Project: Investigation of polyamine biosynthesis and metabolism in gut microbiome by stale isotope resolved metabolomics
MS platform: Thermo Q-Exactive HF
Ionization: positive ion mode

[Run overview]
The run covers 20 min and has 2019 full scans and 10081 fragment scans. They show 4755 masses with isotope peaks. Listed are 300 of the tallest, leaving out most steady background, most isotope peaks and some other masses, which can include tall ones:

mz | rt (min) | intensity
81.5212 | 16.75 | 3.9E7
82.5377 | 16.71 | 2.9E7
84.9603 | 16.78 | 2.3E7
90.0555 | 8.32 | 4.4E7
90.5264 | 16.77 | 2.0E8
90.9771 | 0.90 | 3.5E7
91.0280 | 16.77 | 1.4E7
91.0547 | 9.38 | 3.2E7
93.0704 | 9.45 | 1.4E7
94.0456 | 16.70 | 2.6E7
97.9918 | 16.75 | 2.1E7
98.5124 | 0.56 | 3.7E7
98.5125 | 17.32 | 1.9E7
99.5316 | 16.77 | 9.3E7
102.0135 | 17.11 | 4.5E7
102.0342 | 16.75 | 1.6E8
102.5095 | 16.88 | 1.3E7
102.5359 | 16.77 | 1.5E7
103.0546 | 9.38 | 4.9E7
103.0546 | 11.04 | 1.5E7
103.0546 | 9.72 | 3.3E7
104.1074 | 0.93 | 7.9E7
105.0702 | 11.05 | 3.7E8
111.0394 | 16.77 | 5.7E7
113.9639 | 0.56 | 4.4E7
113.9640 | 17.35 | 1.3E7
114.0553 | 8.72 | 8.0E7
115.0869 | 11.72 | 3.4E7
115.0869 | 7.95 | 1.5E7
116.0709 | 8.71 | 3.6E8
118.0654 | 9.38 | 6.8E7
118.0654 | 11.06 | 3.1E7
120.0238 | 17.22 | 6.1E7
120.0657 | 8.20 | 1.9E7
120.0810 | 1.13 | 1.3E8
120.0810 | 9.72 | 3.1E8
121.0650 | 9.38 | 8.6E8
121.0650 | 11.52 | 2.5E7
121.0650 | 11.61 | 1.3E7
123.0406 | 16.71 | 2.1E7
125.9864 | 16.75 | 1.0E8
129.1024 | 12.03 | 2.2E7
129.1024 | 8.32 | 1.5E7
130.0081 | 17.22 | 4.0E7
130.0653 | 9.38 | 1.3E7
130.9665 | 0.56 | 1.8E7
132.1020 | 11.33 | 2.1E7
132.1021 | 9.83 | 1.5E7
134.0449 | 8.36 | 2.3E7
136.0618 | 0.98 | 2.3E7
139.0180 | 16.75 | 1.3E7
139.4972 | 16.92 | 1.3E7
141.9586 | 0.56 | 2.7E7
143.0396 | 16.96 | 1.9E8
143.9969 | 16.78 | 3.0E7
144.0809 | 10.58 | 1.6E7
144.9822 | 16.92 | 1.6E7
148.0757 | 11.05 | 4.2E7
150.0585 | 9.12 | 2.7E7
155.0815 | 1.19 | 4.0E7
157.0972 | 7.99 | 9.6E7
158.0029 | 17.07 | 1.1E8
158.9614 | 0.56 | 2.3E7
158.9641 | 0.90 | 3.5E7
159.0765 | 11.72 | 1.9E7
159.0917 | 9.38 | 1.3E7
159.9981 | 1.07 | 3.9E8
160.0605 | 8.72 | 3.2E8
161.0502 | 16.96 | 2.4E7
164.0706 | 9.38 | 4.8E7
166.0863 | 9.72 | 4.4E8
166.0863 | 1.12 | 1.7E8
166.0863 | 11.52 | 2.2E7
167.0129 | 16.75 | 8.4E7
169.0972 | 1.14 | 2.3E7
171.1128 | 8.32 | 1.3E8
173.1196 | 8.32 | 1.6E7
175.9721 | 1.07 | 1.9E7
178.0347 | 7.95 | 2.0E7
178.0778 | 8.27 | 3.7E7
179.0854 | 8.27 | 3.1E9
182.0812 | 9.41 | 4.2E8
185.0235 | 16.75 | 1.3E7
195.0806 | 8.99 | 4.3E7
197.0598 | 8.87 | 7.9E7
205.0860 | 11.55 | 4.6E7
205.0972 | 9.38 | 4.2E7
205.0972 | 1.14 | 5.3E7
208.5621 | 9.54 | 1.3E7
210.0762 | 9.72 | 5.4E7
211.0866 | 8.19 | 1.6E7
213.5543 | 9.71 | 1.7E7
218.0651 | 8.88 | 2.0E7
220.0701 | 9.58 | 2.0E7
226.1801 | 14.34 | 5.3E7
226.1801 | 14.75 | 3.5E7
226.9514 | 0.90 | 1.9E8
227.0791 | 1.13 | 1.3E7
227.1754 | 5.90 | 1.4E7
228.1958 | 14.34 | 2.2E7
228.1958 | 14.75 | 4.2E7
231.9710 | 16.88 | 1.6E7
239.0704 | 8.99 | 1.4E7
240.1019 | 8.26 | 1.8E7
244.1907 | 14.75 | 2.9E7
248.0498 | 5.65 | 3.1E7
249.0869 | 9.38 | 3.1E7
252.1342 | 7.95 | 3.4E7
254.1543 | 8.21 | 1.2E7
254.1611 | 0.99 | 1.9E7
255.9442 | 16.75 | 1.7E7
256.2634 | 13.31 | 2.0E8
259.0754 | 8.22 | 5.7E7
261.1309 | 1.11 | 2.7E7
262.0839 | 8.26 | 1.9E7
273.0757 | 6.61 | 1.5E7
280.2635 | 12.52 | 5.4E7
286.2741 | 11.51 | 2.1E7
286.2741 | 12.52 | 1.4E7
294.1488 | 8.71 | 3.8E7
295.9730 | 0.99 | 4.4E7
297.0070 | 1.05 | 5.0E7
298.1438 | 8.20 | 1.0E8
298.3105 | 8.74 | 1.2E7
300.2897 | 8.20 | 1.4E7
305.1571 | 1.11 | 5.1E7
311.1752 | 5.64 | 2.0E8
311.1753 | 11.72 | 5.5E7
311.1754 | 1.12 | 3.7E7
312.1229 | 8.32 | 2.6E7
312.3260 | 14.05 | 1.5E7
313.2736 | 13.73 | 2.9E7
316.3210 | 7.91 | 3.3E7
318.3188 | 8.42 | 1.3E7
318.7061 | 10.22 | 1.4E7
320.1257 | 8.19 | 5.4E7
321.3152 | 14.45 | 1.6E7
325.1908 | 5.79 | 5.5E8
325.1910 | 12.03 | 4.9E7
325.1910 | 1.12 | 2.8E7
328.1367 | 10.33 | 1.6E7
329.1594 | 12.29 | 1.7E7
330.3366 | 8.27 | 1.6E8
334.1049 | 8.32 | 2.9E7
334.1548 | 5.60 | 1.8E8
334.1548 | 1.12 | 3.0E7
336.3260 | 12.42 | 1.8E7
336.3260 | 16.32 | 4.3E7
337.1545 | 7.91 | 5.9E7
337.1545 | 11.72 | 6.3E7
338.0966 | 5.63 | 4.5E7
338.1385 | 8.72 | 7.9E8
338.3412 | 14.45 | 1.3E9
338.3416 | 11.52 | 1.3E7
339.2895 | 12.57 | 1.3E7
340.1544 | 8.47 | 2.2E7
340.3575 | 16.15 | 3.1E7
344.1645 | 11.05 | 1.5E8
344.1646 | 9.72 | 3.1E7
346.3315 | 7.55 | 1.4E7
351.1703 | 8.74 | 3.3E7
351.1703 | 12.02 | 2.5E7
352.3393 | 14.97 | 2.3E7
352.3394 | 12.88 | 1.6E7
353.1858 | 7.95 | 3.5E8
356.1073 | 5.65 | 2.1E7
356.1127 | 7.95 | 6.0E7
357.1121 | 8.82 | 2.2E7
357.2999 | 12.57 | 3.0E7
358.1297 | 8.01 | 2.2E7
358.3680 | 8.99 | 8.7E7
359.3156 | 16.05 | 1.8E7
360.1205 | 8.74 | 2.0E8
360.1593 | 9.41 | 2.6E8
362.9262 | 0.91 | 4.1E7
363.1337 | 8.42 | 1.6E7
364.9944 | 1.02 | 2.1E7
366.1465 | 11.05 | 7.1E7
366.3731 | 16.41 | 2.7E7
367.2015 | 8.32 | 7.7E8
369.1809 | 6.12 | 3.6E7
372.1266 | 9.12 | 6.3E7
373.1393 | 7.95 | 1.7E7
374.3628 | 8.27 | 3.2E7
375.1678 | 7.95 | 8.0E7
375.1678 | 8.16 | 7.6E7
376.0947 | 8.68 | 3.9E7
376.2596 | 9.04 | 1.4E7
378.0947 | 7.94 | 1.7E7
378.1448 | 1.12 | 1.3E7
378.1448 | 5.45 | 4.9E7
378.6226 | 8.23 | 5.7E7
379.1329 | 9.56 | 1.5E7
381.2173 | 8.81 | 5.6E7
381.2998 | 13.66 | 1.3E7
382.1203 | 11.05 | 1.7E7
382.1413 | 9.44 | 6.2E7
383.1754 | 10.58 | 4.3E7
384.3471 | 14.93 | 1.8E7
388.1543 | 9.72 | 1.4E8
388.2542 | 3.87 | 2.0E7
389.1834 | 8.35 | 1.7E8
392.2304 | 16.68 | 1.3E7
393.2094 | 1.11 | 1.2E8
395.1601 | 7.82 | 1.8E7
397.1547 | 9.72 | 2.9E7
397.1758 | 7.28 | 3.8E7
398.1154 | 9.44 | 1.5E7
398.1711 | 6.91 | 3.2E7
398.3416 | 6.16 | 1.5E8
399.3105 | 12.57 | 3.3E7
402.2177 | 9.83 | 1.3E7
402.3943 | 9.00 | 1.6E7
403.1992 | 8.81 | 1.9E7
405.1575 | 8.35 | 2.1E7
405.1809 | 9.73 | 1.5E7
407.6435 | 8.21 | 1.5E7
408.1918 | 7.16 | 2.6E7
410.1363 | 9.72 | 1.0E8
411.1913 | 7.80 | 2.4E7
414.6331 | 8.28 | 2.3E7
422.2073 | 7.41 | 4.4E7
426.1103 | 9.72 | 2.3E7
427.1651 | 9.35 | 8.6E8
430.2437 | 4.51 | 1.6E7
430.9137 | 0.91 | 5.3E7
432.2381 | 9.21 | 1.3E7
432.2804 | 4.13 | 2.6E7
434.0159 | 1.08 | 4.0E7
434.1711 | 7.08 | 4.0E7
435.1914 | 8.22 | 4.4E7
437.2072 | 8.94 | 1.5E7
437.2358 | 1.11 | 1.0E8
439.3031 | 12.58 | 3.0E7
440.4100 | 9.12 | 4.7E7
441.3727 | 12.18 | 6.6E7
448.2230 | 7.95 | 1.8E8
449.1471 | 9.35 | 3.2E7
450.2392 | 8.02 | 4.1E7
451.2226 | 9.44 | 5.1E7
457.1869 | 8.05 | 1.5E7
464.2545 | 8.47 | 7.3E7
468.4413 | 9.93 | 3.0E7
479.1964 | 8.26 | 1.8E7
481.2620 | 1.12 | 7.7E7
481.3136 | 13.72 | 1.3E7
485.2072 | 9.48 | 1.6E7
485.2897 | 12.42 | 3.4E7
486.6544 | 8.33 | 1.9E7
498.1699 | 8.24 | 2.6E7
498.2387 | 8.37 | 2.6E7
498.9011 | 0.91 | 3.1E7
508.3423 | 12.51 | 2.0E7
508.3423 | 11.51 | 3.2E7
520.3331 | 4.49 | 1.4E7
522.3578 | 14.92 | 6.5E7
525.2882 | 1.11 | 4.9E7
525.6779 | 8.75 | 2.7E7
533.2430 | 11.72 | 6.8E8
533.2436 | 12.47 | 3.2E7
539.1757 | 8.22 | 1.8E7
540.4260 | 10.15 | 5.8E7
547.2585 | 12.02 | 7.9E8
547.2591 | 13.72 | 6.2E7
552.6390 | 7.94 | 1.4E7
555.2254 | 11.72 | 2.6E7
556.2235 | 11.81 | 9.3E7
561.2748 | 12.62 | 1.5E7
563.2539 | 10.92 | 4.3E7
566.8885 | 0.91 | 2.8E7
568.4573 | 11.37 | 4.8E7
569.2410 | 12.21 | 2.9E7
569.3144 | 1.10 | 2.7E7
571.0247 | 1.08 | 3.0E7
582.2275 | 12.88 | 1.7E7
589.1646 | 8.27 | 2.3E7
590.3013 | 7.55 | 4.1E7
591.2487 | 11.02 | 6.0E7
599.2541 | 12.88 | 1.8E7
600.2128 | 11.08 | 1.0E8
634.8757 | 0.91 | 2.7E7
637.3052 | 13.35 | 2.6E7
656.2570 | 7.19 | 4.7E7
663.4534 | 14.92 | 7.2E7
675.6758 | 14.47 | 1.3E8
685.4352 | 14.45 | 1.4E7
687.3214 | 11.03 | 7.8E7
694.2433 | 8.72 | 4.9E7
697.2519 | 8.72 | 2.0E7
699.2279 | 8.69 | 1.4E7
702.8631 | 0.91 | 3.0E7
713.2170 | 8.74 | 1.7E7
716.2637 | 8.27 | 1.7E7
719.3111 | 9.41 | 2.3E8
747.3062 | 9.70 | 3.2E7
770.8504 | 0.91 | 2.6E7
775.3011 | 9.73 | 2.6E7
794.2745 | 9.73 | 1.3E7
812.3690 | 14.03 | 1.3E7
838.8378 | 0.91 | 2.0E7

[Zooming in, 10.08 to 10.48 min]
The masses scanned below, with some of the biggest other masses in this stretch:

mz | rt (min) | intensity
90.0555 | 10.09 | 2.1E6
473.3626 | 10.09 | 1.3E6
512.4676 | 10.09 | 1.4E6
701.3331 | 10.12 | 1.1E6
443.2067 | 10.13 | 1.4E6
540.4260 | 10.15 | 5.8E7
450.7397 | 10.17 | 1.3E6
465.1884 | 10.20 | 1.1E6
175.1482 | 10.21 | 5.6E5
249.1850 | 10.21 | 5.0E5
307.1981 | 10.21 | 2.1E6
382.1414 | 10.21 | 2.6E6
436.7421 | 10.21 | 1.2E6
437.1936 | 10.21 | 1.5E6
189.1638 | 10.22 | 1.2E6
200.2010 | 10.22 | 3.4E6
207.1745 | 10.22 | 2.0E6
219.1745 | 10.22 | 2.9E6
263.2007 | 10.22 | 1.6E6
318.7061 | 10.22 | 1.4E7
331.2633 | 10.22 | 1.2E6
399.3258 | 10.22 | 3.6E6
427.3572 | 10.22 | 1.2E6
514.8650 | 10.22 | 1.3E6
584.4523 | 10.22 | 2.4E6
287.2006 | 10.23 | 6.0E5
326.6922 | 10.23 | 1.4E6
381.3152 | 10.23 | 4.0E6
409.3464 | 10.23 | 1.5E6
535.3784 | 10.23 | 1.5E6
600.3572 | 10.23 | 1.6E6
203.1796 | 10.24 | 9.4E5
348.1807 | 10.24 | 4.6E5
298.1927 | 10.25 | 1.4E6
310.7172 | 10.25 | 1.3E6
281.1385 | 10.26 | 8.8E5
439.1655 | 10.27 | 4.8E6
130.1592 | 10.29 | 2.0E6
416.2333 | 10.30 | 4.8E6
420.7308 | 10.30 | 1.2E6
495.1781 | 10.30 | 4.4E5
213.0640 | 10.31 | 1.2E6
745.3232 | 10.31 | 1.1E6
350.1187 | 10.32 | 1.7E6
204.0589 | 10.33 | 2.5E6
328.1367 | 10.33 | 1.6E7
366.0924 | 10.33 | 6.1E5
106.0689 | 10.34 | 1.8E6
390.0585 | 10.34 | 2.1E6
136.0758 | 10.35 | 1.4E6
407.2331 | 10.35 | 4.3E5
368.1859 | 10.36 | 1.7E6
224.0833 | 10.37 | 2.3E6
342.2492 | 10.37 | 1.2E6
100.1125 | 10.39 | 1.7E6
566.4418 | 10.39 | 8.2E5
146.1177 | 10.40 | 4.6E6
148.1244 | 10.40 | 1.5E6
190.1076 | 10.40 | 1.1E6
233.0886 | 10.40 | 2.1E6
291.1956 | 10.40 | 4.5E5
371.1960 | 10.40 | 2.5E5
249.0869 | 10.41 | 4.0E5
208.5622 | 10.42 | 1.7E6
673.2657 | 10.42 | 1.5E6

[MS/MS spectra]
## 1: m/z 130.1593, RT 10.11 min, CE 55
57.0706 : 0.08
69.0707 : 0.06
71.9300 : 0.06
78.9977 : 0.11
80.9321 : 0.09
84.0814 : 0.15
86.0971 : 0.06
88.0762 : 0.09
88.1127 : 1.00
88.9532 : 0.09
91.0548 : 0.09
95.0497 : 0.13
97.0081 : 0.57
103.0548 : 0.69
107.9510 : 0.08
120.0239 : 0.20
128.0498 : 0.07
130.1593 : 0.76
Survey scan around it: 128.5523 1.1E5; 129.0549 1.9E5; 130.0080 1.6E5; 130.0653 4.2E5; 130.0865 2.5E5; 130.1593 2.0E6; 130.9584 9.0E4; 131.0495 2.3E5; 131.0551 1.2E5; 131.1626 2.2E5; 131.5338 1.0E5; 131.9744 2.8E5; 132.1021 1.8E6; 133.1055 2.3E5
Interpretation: Ion formula probably C8H20N+.

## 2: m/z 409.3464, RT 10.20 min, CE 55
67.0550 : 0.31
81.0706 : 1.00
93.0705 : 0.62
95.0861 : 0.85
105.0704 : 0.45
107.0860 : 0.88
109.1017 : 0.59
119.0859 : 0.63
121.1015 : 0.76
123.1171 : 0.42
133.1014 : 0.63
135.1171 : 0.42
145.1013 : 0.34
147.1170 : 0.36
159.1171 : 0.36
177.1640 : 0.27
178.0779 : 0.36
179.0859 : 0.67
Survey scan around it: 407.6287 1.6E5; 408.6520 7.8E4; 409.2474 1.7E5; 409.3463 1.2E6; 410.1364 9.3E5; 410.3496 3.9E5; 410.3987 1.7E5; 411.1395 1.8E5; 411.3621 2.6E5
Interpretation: The ion is C29H45O+.
Peak assignments:
67.0550: C5H7+
81.0706: C6H9+
93.0705: C7H9+
95.0861: C7H11+
105.0704: C8H9+
107.0860: C8H11+
109.1017: C8H13+
119.0859: C9H11+
121.1015: C9H13+
123.1171: C9H15+
133.1014: C10H13+
135.1171: C10H15+
145.1013: C11H13+
147.1170: C11H15+
159.1171: C12H15+
177.1640: C13H21+
179.0859: C14H11+

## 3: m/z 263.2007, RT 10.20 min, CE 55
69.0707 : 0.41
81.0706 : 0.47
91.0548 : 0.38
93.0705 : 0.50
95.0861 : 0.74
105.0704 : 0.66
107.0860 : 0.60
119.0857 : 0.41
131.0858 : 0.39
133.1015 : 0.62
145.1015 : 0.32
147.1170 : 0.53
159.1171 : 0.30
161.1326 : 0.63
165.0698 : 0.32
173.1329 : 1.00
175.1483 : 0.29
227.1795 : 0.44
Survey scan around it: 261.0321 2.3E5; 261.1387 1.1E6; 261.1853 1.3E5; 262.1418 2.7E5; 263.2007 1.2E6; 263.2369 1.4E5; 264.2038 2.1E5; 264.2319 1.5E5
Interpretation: The ion is C17H27O2+.
Peak assignments:
69.0707: C5H9+
81.0706: C6H9+
91.0548: C7H7+
93.0705: C7H9+
95.0861: C7H11+
105.0704: C8H9+
107.0860: C8H11+
119.0857: C9H11+
131.0858: C10H11+
133.1015: C10H13+
145.1015: C11H13+
147.1170: C11H15+
159.1171: C12H15+
161.1326: C12H17+
173.1329: C13H17+ (loss of C4H10O2)
175.1483: C13H19+ (loss of C4H8O2)
227.1795: C17H23+ (loss of 2 H2O)

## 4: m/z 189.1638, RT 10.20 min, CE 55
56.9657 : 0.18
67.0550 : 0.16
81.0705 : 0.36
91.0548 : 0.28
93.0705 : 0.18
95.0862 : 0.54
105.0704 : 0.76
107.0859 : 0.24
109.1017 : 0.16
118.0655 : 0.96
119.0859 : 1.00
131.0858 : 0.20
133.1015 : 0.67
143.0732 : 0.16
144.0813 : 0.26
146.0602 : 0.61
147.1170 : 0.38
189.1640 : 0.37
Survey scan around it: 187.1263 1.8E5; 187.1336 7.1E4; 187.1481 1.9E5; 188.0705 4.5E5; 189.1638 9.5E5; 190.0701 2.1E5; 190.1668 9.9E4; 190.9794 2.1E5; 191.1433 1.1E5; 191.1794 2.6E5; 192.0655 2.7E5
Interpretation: The ion is C14H21+.
Peak assignments:
67.0550: C5H7+
81.0705: C6H9+
91.0548: C7H7+ (loss of C7H14)
93.0705: C7H9+ (loss of C7H12)
95.0862: C7H11+ (loss of C7H10)
105.0704: C8H9+ (loss of C6H12)
107.0859: C8H11+ (loss of C6H10)
109.1017: C8H13+ (loss of C6H8)
119.0859: C9H11+ (loss of C5H10)
131.0858: C10H11+ (loss of C4H10)
133.1015: C10H13+ (loss of C4H8)
147.1170: C11H15+ (loss of C3H6)
189.1640: C14H21+ precursor

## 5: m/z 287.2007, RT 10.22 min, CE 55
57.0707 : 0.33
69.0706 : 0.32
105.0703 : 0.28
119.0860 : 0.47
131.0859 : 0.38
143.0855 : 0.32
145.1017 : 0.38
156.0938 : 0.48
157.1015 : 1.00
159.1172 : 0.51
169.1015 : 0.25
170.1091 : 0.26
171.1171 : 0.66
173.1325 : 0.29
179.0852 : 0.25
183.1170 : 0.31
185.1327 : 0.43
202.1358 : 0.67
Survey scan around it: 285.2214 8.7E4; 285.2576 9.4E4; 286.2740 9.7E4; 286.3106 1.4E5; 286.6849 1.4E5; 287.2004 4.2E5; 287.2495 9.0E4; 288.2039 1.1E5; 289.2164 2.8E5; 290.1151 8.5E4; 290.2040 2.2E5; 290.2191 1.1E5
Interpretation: The ion is C19H27O2+.
Peak assignments:
57.0707: C4H9+
69.0706: C5H9+
105.0703: C8H9+
119.0860: C9H11+
131.0859: C10H11+
143.0855: C11H11+
145.1017: C11H13+
156.0938: C12H12+•
157.1015: C12H13+
159.1172: C12H15+
169.1015: C13H13+
170.1091: C13H14+•
171.1171: C13H15+
173.1325: C13H17+
183.1170: C14H15+
185.1327: C14H17+
202.1358: C14H18O+•

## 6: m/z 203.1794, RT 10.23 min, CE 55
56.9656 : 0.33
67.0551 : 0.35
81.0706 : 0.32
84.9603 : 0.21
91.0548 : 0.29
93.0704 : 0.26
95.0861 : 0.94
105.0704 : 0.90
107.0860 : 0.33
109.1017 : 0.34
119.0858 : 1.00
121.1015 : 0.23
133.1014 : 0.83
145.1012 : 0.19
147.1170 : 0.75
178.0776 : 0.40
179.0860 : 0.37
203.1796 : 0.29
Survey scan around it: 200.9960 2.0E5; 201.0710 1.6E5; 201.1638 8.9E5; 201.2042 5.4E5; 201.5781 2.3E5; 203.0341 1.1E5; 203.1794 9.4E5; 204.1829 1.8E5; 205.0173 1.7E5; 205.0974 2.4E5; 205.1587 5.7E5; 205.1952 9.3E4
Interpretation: The ion is C15H23+.
Peak assignments:
67.0551: C5H7+
81.0706: C6H9+
91.0548: C7H7+
93.0704: C7H9+
95.0861: C7H11+
105.0704: C8H9+ (loss of C7H14)
107.0860: C8H11+ (loss of C7H12)
109.1017: C8H13+ (loss of C7H10)
119.0858: C9H11+ (loss of C6H12)
121.1015: C9H13+ (loss of C6H10)
133.1014: C10H13+ (loss of C5H10)
145.1012: C11H13+ (loss of C4H10)
147.1170: C11H15+ (loss of C4H8)
203.1796: C15H23+ precursor

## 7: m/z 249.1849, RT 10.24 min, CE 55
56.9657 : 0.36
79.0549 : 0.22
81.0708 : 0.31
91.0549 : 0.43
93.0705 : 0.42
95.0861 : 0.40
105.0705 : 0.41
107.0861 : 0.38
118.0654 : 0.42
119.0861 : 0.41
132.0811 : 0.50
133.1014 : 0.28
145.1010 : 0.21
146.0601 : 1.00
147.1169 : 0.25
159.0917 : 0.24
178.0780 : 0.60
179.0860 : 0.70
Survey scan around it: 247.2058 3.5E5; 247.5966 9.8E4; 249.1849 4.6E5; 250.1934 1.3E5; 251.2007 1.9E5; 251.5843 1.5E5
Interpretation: The ion is C16H25O2+.

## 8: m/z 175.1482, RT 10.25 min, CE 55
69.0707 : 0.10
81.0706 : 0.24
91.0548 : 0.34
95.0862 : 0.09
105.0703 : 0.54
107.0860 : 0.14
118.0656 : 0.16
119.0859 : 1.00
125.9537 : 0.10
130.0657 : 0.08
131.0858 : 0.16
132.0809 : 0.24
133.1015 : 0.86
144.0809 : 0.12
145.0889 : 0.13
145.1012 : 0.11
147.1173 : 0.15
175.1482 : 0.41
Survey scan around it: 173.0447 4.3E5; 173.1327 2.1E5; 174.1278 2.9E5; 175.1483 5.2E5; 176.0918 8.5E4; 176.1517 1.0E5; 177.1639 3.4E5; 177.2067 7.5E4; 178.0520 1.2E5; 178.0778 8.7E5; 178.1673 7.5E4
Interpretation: Elutes with scan 3, which has this ion among its fragments, so it may be a piece formed before the scan. Going by this scan only: The ion is C13H19+.
Candidates for C13H20O [M+H-H2O]+, with the chance of each:
2,5,5-trimethyl-1,3,6,7-tetrahydronaphthalen-2-ol, CC1(O)CC=C2C(=CCCC2(C)C)C1 (0.12)
CC1=CC2=CC(O)CC(C)(C)C2CC1 (in silico) (0.03)
not listed (0.85)
Peak assignments:
69.0707: C5H9+
81.0706: C6H9+ (loss of C7H10)
91.0548: C7H7+ (loss of C6H12)
95.0862: C7H11+ (loss of C6H8)
105.0703: C8H9+ (loss of C5H10)
107.0860: C8H11+ (loss of C5H8)
119.0859: C9H11+ (loss of C4H8)
131.0858: C10H11+ (loss of C3H8)
133.1015: C10H13+ (loss of C3H6)
145.1012: C11H13+ (loss of C2H6)
147.1173: C11H15+ (loss of C2H4)
175.1482: C13H19+ precursor

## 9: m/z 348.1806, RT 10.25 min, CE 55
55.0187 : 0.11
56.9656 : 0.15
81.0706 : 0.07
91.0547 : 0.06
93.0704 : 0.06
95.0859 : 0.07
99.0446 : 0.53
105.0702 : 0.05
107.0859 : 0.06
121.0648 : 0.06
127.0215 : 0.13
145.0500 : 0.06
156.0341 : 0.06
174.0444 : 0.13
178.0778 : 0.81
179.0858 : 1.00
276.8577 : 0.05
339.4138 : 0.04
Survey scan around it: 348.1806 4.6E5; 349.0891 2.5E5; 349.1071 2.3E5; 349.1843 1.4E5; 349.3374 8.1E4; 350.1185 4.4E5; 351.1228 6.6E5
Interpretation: Ion formula probably C19H26NO5+.
Peak assignments:
55.0187: C3H3O+
81.0706: C6H9+
91.0547: C7H7+
93.0704: C7H9+
95.0859: C7H11+
99.0446: C5H7O2+
105.0702: C8H9+
107.0859: C8H11+
121.0648: C8H9O+
145.0500: C6H9O4+
178.0778: C14H10+•
179.0858: C14H11+

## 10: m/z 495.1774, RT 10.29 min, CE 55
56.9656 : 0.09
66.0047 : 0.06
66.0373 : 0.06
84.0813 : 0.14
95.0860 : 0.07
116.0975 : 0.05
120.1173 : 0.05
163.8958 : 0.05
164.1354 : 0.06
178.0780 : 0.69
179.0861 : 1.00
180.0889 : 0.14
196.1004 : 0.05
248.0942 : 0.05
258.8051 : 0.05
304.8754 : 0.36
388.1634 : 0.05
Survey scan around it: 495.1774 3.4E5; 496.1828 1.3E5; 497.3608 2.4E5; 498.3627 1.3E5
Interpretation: By mass alone: 95.0860 C7H11+, 84.0813 C5H10N+.

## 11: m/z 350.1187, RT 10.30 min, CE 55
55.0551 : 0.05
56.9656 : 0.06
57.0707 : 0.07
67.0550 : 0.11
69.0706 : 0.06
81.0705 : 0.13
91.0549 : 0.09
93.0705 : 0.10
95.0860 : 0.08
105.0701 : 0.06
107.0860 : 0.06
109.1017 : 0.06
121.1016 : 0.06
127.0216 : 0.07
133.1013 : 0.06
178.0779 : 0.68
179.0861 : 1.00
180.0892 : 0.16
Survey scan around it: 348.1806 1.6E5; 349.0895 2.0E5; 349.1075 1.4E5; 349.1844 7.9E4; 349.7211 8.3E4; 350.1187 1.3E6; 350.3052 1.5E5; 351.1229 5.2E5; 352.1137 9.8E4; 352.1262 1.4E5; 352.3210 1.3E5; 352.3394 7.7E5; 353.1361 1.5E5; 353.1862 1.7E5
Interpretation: Likely formula C19H21NO2S ([M+Na]+, ion C19H21NNaO2S+). Class: Fluorenes. Another ion of the same compound would help confirm this.
Peak assignments:
55.0551: C4H7+
57.0707: C4H9+
67.0550: C5H7+
69.0706: C5H9+
81.0705: C6H9+
91.0549: C7H7+
93.0705: C7H9+
95.0860: C7H11+
105.0701: C8H9+
107.0860: C8H11+
109.1017: C8H13+
121.1016: C9H13+
127.0216: C6H7OS+
133.1013: C10H13+
178.0779: C14H10+•
179.0861: C14H11+

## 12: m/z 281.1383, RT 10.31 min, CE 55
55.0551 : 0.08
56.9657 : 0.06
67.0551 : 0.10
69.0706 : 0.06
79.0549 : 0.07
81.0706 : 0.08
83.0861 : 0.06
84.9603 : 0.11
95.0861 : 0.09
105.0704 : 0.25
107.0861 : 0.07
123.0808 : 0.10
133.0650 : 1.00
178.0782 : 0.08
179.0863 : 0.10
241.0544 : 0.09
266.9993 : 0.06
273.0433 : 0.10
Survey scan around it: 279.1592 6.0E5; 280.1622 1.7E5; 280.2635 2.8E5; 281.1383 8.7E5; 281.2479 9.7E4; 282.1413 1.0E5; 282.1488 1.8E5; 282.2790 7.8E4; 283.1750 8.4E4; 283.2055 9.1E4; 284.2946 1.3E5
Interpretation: The ion is C15H21O5+.
Peak assignments:
55.0551: C4H7+
67.0551: C5H7+
69.0706: C5H9+
79.0549: C6H7+
81.0706: C6H9+
83.0861: C6H11+
95.0861: C7H11+
105.0704: C8H9+
107.0861: C8H11+
123.0808: C8H11O+
133.0650: C9H9O+
179.0863: C14H11+

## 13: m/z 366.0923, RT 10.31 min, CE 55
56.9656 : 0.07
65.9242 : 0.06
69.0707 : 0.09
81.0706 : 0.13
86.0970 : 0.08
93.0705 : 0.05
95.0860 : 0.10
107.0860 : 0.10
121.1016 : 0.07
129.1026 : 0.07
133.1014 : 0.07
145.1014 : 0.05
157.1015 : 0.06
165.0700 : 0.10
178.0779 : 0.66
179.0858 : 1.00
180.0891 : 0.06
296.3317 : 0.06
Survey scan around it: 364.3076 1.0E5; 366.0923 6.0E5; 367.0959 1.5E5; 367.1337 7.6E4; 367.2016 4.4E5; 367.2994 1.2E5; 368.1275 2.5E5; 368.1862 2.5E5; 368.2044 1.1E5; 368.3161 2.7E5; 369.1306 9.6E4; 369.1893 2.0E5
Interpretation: Elutes with scan 11, and the two masses fit one molecule, C19H21NO2S, as [M+Na]+ there and [M+K]+ here. That would make the ion C19H21KNO2S+.
Peak assignments:
69.0707: C5H9+
81.0706: C6H9+
86.0970: C5H12N+
93.0705: C7H9+
95.0860: C7H11+
107.0860: C8H11+
121.1016: C9H13+
133.1014: C10H13+
145.1014: C11H13+
157.1015: C12H13+
165.0700: C13H9+
178.0779: C14H10+•
179.0858: C14H11+

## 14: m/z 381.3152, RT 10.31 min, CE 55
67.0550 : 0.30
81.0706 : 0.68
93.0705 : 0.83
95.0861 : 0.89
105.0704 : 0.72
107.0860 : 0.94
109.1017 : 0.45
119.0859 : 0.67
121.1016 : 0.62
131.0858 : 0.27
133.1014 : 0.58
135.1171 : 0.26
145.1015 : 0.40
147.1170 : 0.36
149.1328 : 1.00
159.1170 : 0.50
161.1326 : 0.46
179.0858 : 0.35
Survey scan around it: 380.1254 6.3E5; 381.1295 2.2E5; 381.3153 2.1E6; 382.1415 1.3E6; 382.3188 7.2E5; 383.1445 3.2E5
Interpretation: Ion formula probably C27H41O+.
Peak assignments:
67.0550: C5H7+
81.0706: C6H9+
93.0705: C7H9+
95.0861: C7H11+
105.0704: C8H9+
107.0860: C8H11+
109.1017: C8H13+
119.0859: C9H11+
121.1016: C9H13+
131.0858: C10H11+
133.1014: C10H13+
135.1171: C10H15+
145.1015: C11H13+
147.1170: C11H15+
149.1328: C11H17+
159.1170: C12H15+
161.1326: C12H17+
179.0858: C14H11+

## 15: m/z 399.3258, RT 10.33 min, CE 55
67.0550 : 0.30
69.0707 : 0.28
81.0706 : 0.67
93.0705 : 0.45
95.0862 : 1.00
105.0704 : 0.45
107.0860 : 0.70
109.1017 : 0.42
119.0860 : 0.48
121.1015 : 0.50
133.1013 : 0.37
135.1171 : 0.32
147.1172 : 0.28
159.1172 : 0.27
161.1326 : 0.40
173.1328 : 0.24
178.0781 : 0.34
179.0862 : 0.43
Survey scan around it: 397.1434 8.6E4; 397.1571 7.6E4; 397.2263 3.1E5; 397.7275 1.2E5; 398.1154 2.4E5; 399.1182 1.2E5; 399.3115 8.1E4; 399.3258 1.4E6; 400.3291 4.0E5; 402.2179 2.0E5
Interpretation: The ion is C27H43O2+.
Peak assignments:
67.0550: C5H7+
69.0707: C5H9+
81.0706: C6H9+
93.0705: C7H9+
95.0862: C7H11+
105.0704: C8H9+
107.0860: C8H11+
109.1017: C8H13+
119.0860: C9H11+
121.1015: C9H13+
133.1013: C10H13+
135.1171: C10H15+
147.1172: C11H15+
159.1172: C12H15+
161.1326: C12H17+
173.1328: C13H17+
179.0862: C14H11+

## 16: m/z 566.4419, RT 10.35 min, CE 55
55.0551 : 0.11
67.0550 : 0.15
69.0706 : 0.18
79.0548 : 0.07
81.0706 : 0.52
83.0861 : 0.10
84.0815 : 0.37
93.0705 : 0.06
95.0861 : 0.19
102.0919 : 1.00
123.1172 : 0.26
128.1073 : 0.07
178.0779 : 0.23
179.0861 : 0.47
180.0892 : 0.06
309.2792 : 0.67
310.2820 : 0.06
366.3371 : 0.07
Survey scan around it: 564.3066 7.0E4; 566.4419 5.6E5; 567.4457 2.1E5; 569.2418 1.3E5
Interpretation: The ion is C33H60NO6+.
Peak assignments:
55.0551: C4H7+
67.0550: C5H7+
69.0706: C5H9+
79.0548: C6H7+
81.0706: C6H9+
83.0861: C6H11+
84.0815: C5H10N+
93.0705: C7H9+
95.0861: C7H11+
102.0919: C5H12NO+
123.1172: C9H15+
128.1073: C7H14NO+
178.0779: C14H10+•
179.0861: C14H11+
309.2792: C20H37O2+
366.3371: C23H44NO2+

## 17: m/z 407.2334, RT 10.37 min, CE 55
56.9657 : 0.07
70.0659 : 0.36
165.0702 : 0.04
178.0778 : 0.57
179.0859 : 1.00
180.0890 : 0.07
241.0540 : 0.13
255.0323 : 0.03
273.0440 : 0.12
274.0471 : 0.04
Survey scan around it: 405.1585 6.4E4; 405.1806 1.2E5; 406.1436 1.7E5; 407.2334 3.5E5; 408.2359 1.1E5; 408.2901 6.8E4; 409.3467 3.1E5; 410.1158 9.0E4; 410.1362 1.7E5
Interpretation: Ranked ion formulas (unconfirmed): C25H31N2O3+, score 0.81. If right, neutral C25H30N2O3, [M+H]+. Under C25H31N2O3+: fragments: 179.0859 C14H11+, 165.0702 C13H9+, 70.0659 C4H8N+.

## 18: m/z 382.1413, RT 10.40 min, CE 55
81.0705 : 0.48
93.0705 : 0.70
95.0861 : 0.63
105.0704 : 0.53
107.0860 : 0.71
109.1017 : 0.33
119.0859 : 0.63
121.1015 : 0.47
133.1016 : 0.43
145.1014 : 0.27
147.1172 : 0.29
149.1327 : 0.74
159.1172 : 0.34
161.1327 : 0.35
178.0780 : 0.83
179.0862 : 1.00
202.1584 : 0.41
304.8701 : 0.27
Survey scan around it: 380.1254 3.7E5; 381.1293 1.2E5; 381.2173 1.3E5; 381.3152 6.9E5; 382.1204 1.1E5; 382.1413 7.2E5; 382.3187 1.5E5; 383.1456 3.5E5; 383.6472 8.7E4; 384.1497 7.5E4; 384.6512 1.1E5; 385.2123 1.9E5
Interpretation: Likely formula C23H21NO3 ([M+Na]+, ion C23H21NNaO3+). Class: Fluorenes. Another ion of the same compound would help confirm this.
Peak assignments:
81.0705: C6H9+
93.0705: C7H9+
95.0861: C7H11+
105.0704: C8H9+
107.0860: C8H11+
109.1017: C8H13+
119.0859: C9H11+
121.1015: C9H13+
133.1016: C10H13+
145.1014: C11H13+
147.1172: C11H15+
159.1172: C12H15+
178.0780: C14H10+•
179.0862: C14H11+

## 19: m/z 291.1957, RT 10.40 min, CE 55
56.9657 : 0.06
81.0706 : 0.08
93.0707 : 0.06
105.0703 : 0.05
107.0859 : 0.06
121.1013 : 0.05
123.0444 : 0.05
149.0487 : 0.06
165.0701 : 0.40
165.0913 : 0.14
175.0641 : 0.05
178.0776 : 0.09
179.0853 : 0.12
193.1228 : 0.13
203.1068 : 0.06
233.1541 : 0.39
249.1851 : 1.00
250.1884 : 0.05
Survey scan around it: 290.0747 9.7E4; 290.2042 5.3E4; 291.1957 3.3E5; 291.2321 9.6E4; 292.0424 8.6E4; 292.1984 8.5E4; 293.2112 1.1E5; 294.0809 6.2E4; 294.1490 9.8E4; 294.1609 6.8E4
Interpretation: The ion is C18H27O3+.
Peak assignments:
81.0706: C6H9+
93.0707: C7H9+
105.0703: C8H9+
107.0859: C8H11+
121.1013: C9H13+
123.0444: C7H7O2+
165.0913: C10H13O2+
193.1228: C12H17O2+ (loss of C6H10O)
203.1068: C13H15O2+ (loss of C5H12O)
233.1541: C15H21O2+ (loss of C3H6O)
249.1851: C16H25O2+ (loss of C2H2O)

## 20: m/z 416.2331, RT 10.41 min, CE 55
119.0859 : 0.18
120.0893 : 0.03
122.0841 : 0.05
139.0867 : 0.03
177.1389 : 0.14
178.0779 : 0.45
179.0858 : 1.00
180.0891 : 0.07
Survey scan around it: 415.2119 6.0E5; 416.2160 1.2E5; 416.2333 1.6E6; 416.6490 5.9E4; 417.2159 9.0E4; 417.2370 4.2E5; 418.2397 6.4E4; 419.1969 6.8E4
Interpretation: Ion C26H30N3O2+; neutral C26H29N3O2, RDBE 14; structure open.
Peak assignments:
119.0859: C9H11+
177.1389: C11H17N2+
178.0779: C14H10+•
179.0858: C14H11+

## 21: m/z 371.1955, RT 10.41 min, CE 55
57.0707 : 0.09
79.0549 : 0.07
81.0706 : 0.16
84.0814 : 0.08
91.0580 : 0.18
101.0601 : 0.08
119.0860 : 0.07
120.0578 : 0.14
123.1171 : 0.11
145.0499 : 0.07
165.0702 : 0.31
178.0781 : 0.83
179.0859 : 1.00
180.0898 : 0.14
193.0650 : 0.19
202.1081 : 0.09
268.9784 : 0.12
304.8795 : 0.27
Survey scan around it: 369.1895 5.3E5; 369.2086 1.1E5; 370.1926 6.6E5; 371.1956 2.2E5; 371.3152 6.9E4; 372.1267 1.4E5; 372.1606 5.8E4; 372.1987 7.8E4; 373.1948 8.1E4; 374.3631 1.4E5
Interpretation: The ion is C21H27N2O4+.
Candidates for C21H23NO4 [M+NH4]+, with the chance of each:
Fmoc-L-leucine, CC(C)CC(NC(=O)OCC1c2ccccc2-c2ccccc21)C(=O)O (0.19)
FMOC-L-Isoleucine, CCC(C)C(NC(=O)OCC1c2ccccc2-c2ccccc21)C(=O)O (0.14)
Fmoc-N-Me-Val-OH, CC(C)C(C(=O)O)N(C)C(=O)OCC1c2ccccc2-c2ccccc21 (0.05)
CCCC(C(=O)O)N(C)C(=O)OCC1c2ccccc2-c2ccccc21 (0.04)
not listed (0.58)
Peak assignments:
57.0707: C4H9+
79.0549: C6H7+
81.0706: C6H9+
84.0814: C5H10N+
101.0601: C5H9O2+
119.0860: C9H11+
120.0578: C8H8O+•
123.1171: C9H15+
145.0499: C6H9O4+
165.0702: C13H9+
178.0781: C14H10+•
179.0859: C14H11+
193.0650: C14H9O+
202.1081: C9H16NO4+

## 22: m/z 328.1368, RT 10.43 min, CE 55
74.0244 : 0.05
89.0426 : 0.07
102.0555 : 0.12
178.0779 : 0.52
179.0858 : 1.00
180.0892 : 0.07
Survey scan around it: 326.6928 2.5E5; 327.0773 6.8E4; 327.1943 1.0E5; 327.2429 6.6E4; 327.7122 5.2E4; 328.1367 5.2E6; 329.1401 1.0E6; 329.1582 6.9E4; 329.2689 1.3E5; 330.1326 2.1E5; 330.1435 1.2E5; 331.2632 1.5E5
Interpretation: Elutes with scan 11, and the two masses fit one molecule, C19H21NO2S, as [M+Na]+ there and [M+H]+ here. That would make the ion C19H22NO2S+.
Candidates for C19H21NO2S [M+H]+, with the chance of each:
9H-fluoren-9-ylmethyl N-(3-methylsulfanylpropyl)carbamate, CSCCCNC(=O)OCC1c2ccccc2-c2ccccc21 (in silico) (0.21)
not listed (0.79)
Peak assignments:
74.0244: C2H4NO2+
89.0426: C4H9S+
102.0555: C4H8NO2+
178.0779: C14H10+•
179.0858: C14H11+

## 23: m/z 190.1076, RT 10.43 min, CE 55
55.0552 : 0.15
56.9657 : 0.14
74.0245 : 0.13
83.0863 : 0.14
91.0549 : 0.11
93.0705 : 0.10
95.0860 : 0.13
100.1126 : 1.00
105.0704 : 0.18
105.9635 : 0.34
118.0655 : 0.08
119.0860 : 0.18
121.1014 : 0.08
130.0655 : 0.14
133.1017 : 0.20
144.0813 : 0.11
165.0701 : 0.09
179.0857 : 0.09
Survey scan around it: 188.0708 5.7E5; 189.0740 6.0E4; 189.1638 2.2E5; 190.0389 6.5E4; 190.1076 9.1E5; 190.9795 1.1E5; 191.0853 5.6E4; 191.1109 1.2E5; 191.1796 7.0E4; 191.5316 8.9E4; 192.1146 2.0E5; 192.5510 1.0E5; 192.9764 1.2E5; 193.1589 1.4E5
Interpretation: The ion is C8H16NO4+.
Peak assignments:
55.0552: C4H7+
74.0245: C2H4NO2+
83.0863: C6H11+
91.0549: C7H7+
93.0705: C7H9+
95.0860: C7H11+ (loss of CH5NO4)
100.1126: C6H14N+ (loss of C2H2O4)
118.0655: C8H8N+

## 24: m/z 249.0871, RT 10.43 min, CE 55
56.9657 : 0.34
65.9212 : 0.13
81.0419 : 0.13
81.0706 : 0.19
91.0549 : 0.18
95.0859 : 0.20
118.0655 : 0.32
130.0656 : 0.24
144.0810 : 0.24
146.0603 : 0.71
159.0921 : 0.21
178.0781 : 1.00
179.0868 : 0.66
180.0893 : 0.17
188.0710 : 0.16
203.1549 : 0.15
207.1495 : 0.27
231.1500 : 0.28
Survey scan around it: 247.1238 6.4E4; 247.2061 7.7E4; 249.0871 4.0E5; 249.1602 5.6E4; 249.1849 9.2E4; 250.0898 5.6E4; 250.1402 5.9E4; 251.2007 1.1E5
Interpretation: Ion formula probably C12H13N2O4+.

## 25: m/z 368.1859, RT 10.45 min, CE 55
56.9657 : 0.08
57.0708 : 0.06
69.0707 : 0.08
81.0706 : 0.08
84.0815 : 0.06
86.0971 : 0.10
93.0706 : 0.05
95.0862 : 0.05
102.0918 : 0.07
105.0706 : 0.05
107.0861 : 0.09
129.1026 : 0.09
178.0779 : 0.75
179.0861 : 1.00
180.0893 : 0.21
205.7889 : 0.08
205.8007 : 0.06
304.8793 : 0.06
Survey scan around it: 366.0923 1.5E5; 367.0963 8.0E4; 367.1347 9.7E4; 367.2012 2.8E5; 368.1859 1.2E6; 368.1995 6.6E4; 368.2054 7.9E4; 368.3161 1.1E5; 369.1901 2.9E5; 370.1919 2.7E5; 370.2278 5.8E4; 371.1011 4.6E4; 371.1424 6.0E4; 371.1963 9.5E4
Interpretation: The ion is C22H26NO4+.
Peak assignments:
57.0708: C4H9+
69.0707: C5H9+
81.0706: C6H9+
93.0706: C7H9+
95.0862: C7H11+
105.0706: C8H9+
107.0861: C8H11+
178.0779: C14H10+•
179.0861: C14H11+

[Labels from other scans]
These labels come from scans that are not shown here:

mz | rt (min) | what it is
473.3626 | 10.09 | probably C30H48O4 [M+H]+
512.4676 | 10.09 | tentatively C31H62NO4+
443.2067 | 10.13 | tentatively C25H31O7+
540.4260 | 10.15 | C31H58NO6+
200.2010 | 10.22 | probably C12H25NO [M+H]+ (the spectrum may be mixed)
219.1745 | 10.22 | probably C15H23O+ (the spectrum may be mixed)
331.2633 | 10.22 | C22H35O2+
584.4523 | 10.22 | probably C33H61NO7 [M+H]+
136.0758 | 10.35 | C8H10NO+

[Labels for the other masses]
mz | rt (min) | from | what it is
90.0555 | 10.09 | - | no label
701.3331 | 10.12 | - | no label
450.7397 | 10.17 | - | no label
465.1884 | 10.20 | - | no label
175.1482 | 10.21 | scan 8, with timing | C13H19+, probably an in-source fragment of the molecule that gives 263.2007 (C17H27O2+)
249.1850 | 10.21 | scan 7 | probably C16H25O2+
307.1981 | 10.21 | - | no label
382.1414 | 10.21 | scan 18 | probably C23H21NO3 [M+Na]+
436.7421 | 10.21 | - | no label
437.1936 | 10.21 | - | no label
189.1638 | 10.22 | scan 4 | C14H21+
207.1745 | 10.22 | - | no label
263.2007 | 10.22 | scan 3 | C17H27O2+
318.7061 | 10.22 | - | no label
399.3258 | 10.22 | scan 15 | C27H43O2+
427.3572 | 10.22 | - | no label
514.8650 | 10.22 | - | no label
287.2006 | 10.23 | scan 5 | C19H27O2+
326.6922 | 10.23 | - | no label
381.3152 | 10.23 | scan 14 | tentatively C27H41O+
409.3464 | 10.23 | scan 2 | C29H45O+
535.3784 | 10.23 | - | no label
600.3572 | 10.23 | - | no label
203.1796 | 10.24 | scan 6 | C15H23+
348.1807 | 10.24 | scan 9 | tentatively C19H26NO5+
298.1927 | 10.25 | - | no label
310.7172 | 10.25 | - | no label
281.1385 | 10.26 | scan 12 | C15H21O5+
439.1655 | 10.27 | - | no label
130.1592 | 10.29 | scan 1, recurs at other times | tentatively C8H20N+ (perhaps background, or a peak's tail)
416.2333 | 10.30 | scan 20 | C26H30N3O2+
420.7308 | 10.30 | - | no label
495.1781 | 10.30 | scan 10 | no label
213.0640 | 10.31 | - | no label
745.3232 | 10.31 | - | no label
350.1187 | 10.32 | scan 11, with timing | probably [M+Na]+ of the molecule that gives 328.1367 (C19H21NO2S)
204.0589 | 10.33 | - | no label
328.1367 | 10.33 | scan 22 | probably C19H21NO2S [M+H]+
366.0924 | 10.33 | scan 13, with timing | probably [M+K]+ of the molecule that gives 328.1367 (C19H21NO2S)
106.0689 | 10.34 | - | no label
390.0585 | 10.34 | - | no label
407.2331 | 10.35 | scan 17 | no label
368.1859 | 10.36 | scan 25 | C22H26NO4+
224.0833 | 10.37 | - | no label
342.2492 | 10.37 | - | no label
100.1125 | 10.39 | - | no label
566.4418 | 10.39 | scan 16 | C33H60NO6+
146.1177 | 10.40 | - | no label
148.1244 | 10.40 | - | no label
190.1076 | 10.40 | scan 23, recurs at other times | C8H16NO4+ (perhaps background, or a peak's tail)
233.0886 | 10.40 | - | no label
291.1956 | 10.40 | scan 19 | C18H27O3+
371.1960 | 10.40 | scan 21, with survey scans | probably an isotope peak of 370.1926, and not the ion that its scan alone suggests
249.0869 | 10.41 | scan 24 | tentatively C12H13N2O4+
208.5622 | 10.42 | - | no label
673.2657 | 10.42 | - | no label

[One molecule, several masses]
- At 10.33 min, 3 masses probably come from one molecule, C19H21NO2S: 328.1367 [M+H]+, 350.1187 [M+Na]+ and 366.0924 [M+K]+.